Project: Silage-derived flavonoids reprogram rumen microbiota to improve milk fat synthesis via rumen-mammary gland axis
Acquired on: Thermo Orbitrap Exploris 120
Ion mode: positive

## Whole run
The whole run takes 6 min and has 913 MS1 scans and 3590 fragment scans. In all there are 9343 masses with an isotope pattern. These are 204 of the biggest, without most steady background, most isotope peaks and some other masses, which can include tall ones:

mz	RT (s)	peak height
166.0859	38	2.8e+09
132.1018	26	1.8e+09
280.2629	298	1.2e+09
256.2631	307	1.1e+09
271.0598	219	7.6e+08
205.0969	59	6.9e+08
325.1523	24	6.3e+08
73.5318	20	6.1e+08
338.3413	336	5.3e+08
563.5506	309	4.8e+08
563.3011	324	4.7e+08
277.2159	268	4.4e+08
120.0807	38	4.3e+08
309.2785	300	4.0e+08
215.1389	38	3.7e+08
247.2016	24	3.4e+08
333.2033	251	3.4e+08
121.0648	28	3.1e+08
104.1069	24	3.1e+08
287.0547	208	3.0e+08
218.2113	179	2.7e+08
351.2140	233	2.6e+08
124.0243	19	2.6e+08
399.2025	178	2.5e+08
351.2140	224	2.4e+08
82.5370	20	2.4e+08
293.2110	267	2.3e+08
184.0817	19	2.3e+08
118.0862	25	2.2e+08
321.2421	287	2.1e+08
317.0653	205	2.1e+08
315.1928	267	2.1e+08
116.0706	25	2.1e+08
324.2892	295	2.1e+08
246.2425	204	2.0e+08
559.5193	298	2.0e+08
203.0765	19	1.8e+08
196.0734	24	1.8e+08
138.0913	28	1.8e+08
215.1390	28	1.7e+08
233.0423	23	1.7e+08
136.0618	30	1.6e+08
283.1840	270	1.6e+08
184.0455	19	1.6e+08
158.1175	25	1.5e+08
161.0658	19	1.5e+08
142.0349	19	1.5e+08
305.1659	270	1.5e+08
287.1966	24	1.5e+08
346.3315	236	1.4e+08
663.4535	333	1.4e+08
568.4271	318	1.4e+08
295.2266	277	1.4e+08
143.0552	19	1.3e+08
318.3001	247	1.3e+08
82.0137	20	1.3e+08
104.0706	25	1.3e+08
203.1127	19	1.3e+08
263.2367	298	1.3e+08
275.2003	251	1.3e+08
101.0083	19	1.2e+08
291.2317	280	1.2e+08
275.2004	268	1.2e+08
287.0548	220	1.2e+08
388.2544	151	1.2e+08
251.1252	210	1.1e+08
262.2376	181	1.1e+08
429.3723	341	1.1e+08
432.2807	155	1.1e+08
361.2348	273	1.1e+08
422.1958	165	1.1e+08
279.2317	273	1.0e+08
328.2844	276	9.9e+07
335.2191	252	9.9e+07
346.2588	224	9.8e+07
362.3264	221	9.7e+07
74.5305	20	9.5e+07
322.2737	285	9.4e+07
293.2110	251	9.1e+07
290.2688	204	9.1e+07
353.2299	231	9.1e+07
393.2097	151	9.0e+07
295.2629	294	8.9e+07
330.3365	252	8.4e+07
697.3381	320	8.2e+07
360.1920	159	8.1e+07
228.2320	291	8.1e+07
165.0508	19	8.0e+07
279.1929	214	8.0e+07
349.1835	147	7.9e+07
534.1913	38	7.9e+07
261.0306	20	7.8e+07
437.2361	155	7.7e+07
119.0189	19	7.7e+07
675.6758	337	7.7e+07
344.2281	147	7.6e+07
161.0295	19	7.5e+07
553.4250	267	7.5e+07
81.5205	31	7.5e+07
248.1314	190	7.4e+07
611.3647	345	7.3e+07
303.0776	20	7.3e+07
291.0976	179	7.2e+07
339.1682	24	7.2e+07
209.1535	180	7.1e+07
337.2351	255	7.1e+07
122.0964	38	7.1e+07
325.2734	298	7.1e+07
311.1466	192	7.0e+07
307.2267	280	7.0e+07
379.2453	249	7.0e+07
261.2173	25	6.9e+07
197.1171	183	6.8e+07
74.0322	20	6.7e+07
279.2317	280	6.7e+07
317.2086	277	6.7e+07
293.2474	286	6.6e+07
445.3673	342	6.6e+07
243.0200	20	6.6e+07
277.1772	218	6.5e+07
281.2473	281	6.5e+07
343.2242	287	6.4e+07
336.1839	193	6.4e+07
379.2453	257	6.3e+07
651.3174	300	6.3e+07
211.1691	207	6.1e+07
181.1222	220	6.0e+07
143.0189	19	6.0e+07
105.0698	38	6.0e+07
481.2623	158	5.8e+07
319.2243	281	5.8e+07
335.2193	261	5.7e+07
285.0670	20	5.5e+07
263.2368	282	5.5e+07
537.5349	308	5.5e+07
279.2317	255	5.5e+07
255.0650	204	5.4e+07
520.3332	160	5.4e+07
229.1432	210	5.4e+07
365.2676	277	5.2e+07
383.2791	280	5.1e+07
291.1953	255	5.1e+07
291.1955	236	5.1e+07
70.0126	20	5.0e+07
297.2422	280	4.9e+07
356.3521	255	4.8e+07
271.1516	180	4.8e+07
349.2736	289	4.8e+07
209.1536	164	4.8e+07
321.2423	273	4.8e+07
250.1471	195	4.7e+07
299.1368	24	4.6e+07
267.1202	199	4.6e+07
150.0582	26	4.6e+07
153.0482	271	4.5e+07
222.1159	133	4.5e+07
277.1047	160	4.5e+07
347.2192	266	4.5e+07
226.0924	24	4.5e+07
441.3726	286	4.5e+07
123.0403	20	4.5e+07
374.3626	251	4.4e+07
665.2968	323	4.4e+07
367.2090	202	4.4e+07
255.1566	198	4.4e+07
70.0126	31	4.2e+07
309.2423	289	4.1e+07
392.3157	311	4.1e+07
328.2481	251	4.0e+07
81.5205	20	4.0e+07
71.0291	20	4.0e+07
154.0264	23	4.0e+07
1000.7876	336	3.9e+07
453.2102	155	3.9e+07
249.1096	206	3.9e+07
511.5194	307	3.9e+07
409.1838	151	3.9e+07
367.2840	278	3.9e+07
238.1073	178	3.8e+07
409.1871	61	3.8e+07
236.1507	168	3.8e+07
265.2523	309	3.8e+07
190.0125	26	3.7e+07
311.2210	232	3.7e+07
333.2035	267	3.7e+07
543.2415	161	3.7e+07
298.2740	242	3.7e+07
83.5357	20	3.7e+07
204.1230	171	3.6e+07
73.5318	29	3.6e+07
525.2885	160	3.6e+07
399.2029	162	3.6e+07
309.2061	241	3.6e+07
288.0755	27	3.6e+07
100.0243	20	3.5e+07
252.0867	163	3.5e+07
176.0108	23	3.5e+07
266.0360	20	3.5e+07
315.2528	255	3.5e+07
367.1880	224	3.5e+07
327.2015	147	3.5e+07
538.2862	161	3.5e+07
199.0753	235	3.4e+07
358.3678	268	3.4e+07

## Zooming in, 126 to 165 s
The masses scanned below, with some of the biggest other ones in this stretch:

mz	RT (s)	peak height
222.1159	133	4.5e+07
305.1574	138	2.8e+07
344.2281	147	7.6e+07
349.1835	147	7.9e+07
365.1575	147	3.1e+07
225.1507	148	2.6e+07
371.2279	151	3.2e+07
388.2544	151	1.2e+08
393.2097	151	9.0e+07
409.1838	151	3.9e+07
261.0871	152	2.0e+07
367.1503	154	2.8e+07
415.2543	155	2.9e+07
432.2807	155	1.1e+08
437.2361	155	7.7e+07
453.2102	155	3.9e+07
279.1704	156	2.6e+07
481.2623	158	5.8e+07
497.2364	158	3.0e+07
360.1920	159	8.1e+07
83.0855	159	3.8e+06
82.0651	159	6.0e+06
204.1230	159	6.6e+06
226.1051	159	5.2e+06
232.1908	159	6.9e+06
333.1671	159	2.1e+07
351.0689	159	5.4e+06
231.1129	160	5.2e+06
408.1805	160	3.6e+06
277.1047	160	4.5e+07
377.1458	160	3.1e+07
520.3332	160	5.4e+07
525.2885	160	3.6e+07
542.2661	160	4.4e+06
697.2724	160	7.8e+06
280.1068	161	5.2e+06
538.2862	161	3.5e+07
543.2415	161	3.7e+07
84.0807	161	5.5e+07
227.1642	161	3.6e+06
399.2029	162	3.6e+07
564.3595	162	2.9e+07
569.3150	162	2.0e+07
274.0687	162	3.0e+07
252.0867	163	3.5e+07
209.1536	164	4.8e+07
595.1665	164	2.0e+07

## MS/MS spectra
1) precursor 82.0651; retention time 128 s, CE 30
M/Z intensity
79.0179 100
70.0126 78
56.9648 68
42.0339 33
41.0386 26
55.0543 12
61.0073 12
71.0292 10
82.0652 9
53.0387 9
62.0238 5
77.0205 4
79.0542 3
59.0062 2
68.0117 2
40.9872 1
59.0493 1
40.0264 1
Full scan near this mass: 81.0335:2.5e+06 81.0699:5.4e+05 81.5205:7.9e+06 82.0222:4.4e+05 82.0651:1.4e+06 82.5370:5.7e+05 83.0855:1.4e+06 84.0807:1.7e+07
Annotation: Tentative composition C5H8N+. This ion alone may not settle the call. Much of the strong signal is not assigned to this ion. The spectrum may be mixed.

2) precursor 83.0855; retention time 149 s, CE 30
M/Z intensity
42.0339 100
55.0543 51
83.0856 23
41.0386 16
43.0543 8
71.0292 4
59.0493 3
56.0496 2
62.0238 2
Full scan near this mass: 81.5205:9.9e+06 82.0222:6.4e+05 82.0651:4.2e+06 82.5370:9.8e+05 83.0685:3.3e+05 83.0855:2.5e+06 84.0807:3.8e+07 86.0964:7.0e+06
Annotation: Precursor loses C2H4 to 55.0543, C3H6 to 41.0386. Fragment formulas: 55.0543 C4H7+, 41.0386 C3H5+. Ion formula C6H11+; adduct and structure open. Much of the strong signal is not assigned to this ion.

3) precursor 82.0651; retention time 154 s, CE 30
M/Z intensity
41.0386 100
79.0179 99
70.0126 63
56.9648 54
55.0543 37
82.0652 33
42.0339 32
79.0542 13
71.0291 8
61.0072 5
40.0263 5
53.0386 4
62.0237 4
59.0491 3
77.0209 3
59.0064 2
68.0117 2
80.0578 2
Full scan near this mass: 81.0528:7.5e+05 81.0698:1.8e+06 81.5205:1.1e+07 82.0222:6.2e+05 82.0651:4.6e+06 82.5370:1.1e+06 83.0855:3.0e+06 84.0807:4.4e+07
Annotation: Precursor loses HCN to 55.0543. Tentative composition C5H8N+. The call may need more than this one scan. The spectrum may be mixed.

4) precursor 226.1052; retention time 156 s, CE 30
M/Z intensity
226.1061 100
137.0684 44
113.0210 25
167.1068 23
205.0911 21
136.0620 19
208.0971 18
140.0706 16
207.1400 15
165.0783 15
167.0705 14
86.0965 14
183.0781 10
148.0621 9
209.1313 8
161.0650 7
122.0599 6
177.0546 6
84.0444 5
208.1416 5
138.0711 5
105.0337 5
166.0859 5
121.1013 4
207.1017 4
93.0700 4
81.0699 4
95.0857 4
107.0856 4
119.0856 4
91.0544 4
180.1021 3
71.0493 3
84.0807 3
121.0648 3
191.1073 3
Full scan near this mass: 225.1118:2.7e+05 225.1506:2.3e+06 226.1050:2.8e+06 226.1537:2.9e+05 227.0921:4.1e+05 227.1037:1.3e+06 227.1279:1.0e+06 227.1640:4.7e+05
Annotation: Ion formula C9H17NNaO4+; adduct and structure open. This ion alone may not settle the call.

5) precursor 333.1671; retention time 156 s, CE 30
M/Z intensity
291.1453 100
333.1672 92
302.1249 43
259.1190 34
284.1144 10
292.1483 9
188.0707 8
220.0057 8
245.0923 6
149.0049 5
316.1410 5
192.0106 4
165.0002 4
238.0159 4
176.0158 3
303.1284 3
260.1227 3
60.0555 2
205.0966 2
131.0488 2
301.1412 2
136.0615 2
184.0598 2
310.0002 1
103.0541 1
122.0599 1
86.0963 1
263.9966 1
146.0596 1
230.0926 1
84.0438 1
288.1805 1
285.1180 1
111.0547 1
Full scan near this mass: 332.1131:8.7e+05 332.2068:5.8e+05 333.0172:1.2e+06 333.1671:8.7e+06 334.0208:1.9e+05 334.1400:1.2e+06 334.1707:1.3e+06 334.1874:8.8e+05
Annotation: Precursor loses CH5N to 302.1249.

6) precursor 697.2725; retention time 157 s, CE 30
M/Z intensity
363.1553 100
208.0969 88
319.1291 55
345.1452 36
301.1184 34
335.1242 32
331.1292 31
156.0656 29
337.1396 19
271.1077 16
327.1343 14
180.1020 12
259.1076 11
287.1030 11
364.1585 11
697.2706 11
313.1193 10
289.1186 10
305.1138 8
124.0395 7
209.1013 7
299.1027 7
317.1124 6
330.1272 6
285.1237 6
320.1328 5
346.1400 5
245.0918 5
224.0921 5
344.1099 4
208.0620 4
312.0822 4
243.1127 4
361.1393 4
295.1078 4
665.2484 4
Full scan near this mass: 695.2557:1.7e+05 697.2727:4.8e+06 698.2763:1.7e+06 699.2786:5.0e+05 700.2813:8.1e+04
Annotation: Fragments with one fitting formula: 156.0656 C7H10NO3+, 124.0395 C6H6NO2+.

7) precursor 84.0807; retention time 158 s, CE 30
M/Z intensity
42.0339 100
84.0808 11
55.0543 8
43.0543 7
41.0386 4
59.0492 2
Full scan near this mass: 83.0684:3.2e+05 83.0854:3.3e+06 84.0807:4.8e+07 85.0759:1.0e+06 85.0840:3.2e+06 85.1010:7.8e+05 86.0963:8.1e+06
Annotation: Ion formula C5H10N+; adduct and structure open. Possibly formed in the source. Estimated probability 0.99.

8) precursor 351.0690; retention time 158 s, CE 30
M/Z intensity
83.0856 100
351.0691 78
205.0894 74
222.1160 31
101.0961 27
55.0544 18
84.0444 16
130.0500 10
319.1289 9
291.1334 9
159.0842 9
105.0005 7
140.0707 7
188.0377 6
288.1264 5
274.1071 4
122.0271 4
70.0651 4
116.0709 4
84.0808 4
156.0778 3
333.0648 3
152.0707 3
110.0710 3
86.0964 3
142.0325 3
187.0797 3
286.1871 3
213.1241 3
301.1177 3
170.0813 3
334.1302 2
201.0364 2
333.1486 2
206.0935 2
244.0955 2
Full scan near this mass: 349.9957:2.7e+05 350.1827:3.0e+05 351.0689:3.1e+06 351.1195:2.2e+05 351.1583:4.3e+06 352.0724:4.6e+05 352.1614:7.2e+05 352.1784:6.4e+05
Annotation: Fragments with one fitting formula: 130.0500 C5H8NO3+, 101.0961 C6H13O+, 84.0444 C4H6NO+, 83.0856 C6H11+, 55.0544 C4H7+. Possible markers: 84.0444 (glutamate or glutamine fragment). The spectrum may be mixed.

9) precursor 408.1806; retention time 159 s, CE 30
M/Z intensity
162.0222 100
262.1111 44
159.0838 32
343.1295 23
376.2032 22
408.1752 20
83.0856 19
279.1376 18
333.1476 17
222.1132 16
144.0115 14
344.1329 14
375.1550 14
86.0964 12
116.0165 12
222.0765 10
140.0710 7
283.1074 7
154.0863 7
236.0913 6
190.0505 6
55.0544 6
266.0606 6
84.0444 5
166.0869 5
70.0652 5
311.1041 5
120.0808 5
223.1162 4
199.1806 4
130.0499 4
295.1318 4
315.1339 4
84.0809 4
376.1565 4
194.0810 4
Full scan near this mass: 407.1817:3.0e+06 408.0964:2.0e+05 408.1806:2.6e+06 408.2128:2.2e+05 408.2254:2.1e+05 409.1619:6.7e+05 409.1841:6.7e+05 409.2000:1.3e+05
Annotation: C16H30N3O7S+; most likely C16H29N3O7S as [M+H]+. No structure assigned. Estimated probability 0.92.

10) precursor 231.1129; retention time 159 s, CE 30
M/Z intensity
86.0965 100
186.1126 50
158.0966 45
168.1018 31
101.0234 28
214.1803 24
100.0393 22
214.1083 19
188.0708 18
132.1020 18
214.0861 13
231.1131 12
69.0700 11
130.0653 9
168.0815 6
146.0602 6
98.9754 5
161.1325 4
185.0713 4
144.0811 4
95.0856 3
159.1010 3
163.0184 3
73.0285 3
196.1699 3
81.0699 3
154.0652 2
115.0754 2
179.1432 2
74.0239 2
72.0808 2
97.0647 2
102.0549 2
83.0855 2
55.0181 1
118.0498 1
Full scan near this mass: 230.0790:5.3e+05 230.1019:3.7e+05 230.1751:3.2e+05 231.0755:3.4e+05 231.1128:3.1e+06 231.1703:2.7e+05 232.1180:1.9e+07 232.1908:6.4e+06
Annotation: Precursor loses NH3 to 214.0861. Fragments with one fitting formula: 158.0966 C11H12N+, 130.0653 C9H8N+, 100.0393 C4H6NO2+, 69.0700 C5H9+.

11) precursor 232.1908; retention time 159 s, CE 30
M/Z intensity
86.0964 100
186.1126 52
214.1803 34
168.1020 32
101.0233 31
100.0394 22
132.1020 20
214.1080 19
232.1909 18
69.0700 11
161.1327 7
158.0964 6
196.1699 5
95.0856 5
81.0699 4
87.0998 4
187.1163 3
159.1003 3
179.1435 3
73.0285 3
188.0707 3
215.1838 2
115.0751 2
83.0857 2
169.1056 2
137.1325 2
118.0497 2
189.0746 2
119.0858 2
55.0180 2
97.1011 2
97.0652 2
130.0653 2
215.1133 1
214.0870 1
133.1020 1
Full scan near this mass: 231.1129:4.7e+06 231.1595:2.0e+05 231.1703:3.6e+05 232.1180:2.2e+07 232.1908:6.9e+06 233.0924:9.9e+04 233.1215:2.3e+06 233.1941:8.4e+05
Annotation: Precursor loses H2O to 214.1803. Fragment formulas: 214.1803 C12H24NO2+, 132.1020 C6H14NO2+, 101.0233 C4H5O3+, 100.0394 C4H6NO2+, 86.0964 C5H12N+, 69.0700 C5H9+. C12H26NO3+; most likely C12H25NO3 as [M+H]+. No structure assigned. Estimated probability 0.77. The spectrum may be mixed.

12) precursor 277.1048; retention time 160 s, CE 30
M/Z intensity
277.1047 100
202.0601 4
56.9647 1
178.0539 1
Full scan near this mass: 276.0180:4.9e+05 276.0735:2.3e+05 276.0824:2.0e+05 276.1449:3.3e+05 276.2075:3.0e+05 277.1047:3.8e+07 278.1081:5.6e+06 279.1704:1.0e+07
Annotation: C13H18NaO5+; most likely C13H18O5 as [M+Na]+. No structure assigned. This ion alone may not settle the call. Estimated probability 0.89.

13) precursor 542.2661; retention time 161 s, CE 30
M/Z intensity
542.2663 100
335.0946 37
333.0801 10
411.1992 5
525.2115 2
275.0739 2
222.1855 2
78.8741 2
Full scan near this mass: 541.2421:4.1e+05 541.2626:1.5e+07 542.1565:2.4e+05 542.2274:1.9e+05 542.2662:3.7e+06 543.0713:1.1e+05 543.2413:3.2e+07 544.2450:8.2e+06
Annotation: Tentative formulas, best first: C27H41N3NaO5S+, score 0.24.

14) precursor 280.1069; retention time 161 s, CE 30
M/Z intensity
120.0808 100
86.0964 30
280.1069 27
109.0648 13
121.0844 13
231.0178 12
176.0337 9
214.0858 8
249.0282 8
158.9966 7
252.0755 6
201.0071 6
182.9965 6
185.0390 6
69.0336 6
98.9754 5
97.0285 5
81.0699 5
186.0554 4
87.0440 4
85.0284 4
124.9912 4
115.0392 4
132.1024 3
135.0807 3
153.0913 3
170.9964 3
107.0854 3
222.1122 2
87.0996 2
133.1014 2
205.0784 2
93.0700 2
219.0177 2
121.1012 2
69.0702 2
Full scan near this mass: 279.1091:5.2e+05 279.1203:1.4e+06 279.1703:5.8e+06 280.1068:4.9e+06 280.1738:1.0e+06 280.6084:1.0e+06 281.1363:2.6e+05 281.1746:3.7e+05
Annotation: Fragments with one fitting formula: 120.0808 C8H10N+, 109.0648 C7H9O+, 86.0964 C5H12N+, 69.0336 C4H5O+. Possible markers: 120.0808 (phenylalanine immonium), 86.0964 (leucine or isoleucine immonium).

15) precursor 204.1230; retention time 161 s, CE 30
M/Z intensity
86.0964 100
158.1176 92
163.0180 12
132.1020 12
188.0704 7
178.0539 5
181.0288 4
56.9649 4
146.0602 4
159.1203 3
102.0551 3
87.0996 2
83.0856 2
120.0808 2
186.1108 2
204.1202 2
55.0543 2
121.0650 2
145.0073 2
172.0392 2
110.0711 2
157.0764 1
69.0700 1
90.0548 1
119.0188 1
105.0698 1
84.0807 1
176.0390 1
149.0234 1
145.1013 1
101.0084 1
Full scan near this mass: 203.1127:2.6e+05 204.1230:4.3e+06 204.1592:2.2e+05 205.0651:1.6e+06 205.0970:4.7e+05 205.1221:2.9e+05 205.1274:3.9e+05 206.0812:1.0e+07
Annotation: Ion formula C9H18NO4+; adduct and structure open. Estimated probability 1.00.

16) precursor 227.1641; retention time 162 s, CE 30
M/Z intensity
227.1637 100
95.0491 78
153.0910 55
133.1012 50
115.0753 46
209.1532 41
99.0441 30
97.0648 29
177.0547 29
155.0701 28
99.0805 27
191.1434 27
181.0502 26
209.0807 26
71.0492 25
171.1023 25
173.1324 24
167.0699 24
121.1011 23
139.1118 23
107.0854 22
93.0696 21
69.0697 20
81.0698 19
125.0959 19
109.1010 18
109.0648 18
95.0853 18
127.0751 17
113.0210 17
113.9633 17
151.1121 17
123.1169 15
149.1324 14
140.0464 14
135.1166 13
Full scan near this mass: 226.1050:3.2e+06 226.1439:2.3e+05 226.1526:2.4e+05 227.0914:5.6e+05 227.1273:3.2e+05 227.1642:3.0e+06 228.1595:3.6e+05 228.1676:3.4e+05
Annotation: Level 4: C13H23O3+.

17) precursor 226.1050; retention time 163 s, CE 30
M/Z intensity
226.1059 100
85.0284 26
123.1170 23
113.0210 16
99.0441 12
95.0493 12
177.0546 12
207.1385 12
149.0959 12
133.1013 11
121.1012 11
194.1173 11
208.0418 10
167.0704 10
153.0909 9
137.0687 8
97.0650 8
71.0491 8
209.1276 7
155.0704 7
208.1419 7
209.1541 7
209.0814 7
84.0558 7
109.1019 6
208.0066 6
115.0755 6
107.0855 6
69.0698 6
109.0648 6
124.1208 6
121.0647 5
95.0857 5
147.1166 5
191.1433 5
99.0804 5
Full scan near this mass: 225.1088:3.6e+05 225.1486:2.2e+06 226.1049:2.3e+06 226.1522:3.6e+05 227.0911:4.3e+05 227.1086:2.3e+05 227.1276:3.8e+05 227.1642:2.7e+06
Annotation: C9H17NNaO4+; most likely C9H17NO4 as [M+Na]+. No structure assigned. This ion alone may not settle the call. Estimated probability 0.92.

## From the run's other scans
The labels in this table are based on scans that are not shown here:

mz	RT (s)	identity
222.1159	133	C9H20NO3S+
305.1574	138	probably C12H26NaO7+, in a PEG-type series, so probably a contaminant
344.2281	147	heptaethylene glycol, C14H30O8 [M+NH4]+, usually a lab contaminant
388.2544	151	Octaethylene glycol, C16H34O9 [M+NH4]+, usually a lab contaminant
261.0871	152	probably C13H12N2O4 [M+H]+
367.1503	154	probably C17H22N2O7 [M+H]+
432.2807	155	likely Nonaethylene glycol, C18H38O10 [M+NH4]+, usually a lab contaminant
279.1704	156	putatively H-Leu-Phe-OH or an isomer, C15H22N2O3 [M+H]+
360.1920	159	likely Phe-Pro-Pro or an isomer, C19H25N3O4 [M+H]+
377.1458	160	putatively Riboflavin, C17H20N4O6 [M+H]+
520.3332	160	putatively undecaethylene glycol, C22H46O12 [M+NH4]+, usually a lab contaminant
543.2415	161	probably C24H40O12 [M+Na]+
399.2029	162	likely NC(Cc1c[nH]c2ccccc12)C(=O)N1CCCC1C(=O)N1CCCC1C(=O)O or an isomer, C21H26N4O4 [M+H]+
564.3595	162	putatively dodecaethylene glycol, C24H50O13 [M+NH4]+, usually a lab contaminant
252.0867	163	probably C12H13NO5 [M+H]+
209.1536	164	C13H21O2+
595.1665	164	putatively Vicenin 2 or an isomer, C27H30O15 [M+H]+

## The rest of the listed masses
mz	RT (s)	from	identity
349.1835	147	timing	probably [M+Na]+ of the molecule that gives 344.2281 (heptaethylene glycol), usually a lab contaminant
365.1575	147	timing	probably [M+K]+ of the molecule that gives 344.2281 (heptaethylene glycol), usually a lab contaminant
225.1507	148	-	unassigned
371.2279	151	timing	probably [M+H]+ of the molecule that gives 388.2544 (Octaethylene glycol), usually a lab contaminant
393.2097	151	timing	probably [M+Na]+ of the molecule that gives 388.2544 (Octaethylene glycol), usually a lab contaminant
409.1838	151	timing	probably [M+K]+ of the molecule that gives 388.2544 (Octaethylene glycol), usually a lab contaminant
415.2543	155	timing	probably [M+H]+ of the molecule that gives 432.2807 (likely Nonaethylene glycol), usually a lab contaminant
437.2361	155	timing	probably [M+Na]+ of the molecule that gives 432.2807 (likely Nonaethylene glycol), usually a lab contaminant
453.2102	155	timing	probably [M+K]+ of the molecule that gives 432.2807 (likely Nonaethylene glycol), usually a lab contaminant
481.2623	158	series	likely an ethoxylated polymer, one of a series 44.026 Da apart in neutral mass
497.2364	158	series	likely an ethoxylated polymer, one of a series 44.026 Da apart in neutral mass
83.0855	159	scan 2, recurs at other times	probably C6H11+ (the spectrum may be mixed) (perhaps background, or a peak's tail)
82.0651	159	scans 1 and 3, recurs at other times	tentatively C5H8N+ (the spectrum may be mixed) (perhaps background, or a peak's tail)
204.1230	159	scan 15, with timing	probably [M+H]+ of the molecule that gives 226.1051 (C9H17NO4)
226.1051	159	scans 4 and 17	probably C9H17NO4 [M+Na]+
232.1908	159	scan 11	probably C12H25NO3 [M+H]+ (the spectrum may be mixed)
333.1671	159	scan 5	unassigned
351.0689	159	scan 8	unassigned
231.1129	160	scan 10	unassigned
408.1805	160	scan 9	probably C16H29N3O7S [M+H]+
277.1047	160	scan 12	probably C13H18O5 [M+Na]+
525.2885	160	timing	probably [M+Na]+ of the molecule that gives 520.3332 (putatively undecaethylene glycol), usually a lab contaminant
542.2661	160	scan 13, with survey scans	probably an isotope peak of 541.2626
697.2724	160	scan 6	unassigned
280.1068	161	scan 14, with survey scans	probably an isotope peak of 277.1047
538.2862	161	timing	probably [M+NH4]+ of the molecule that gives 543.2415 (C24H40O12)
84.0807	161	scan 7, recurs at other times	C5H10N+ (perhaps background, or a peak's tail)
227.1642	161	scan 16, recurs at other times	C13H23O3+ (perhaps background, or a peak's tail)
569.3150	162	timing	probably [M+Na]+ of the molecule that gives 564.3595 (putatively dodecaethylene glycol), usually a lab contaminant
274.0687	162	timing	probably [M+Na]+ of the molecule that gives 252.0867 (C12H13NO5)

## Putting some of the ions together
- At 147 s, 3 masses probably come from one molecule, heptaethylene glycol (C14H30O8), usually a lab contaminant: 344.2281 [M+NH4]+, 349.1835 [M+Na]+ and 365.1575 [M+K]+.
- At 151 s, 4 masses probably come from one molecule, Octaethylene glycol (C16H34O9), usually a lab contaminant: 388.2544 [M+NH4]+, 371.2279 [M+H]+, 393.2097 [M+Na]+ and 409.1838 [M+K]+.
- At 155 s, 4 masses probably come from one molecule, likely Nonaethylene glycol (C18H38O10), usually a lab contaminant: 432.2807 [M+NH4]+, 415.2543 [M+H]+, 437.2361 [M+Na]+ and 453.2102 [M+K]+.
- At 159 s, 2 masses probably come from one molecule, C9H17NO4: 226.1051 [M+Na]+ and 204.1230 [M+H]+.
- At 160 s, 2 masses probably come from one molecule, putatively undecaethylene glycol (C22H46O12), usually a lab contaminant: 520.3332 [M+NH4]+ and 525.2885 [M+Na]+.
- At 161 s, 2 masses probably come from one molecule, C24H40O12: 543.2415 [M+Na]+ and 538.2862 [M+NH4]+.
- At 162 s, 2 masses probably come from one molecule, putatively dodecaethylene glycol (C24H50O13), usually a lab contaminant: 564.3595 [M+NH4]+ and 569.3150 [M+Na]+.
- At 163 s, 2 masses probably come from one molecule, C12H13NO5: 252.0867 [M+H]+ and 274.0687 [M+Na]+.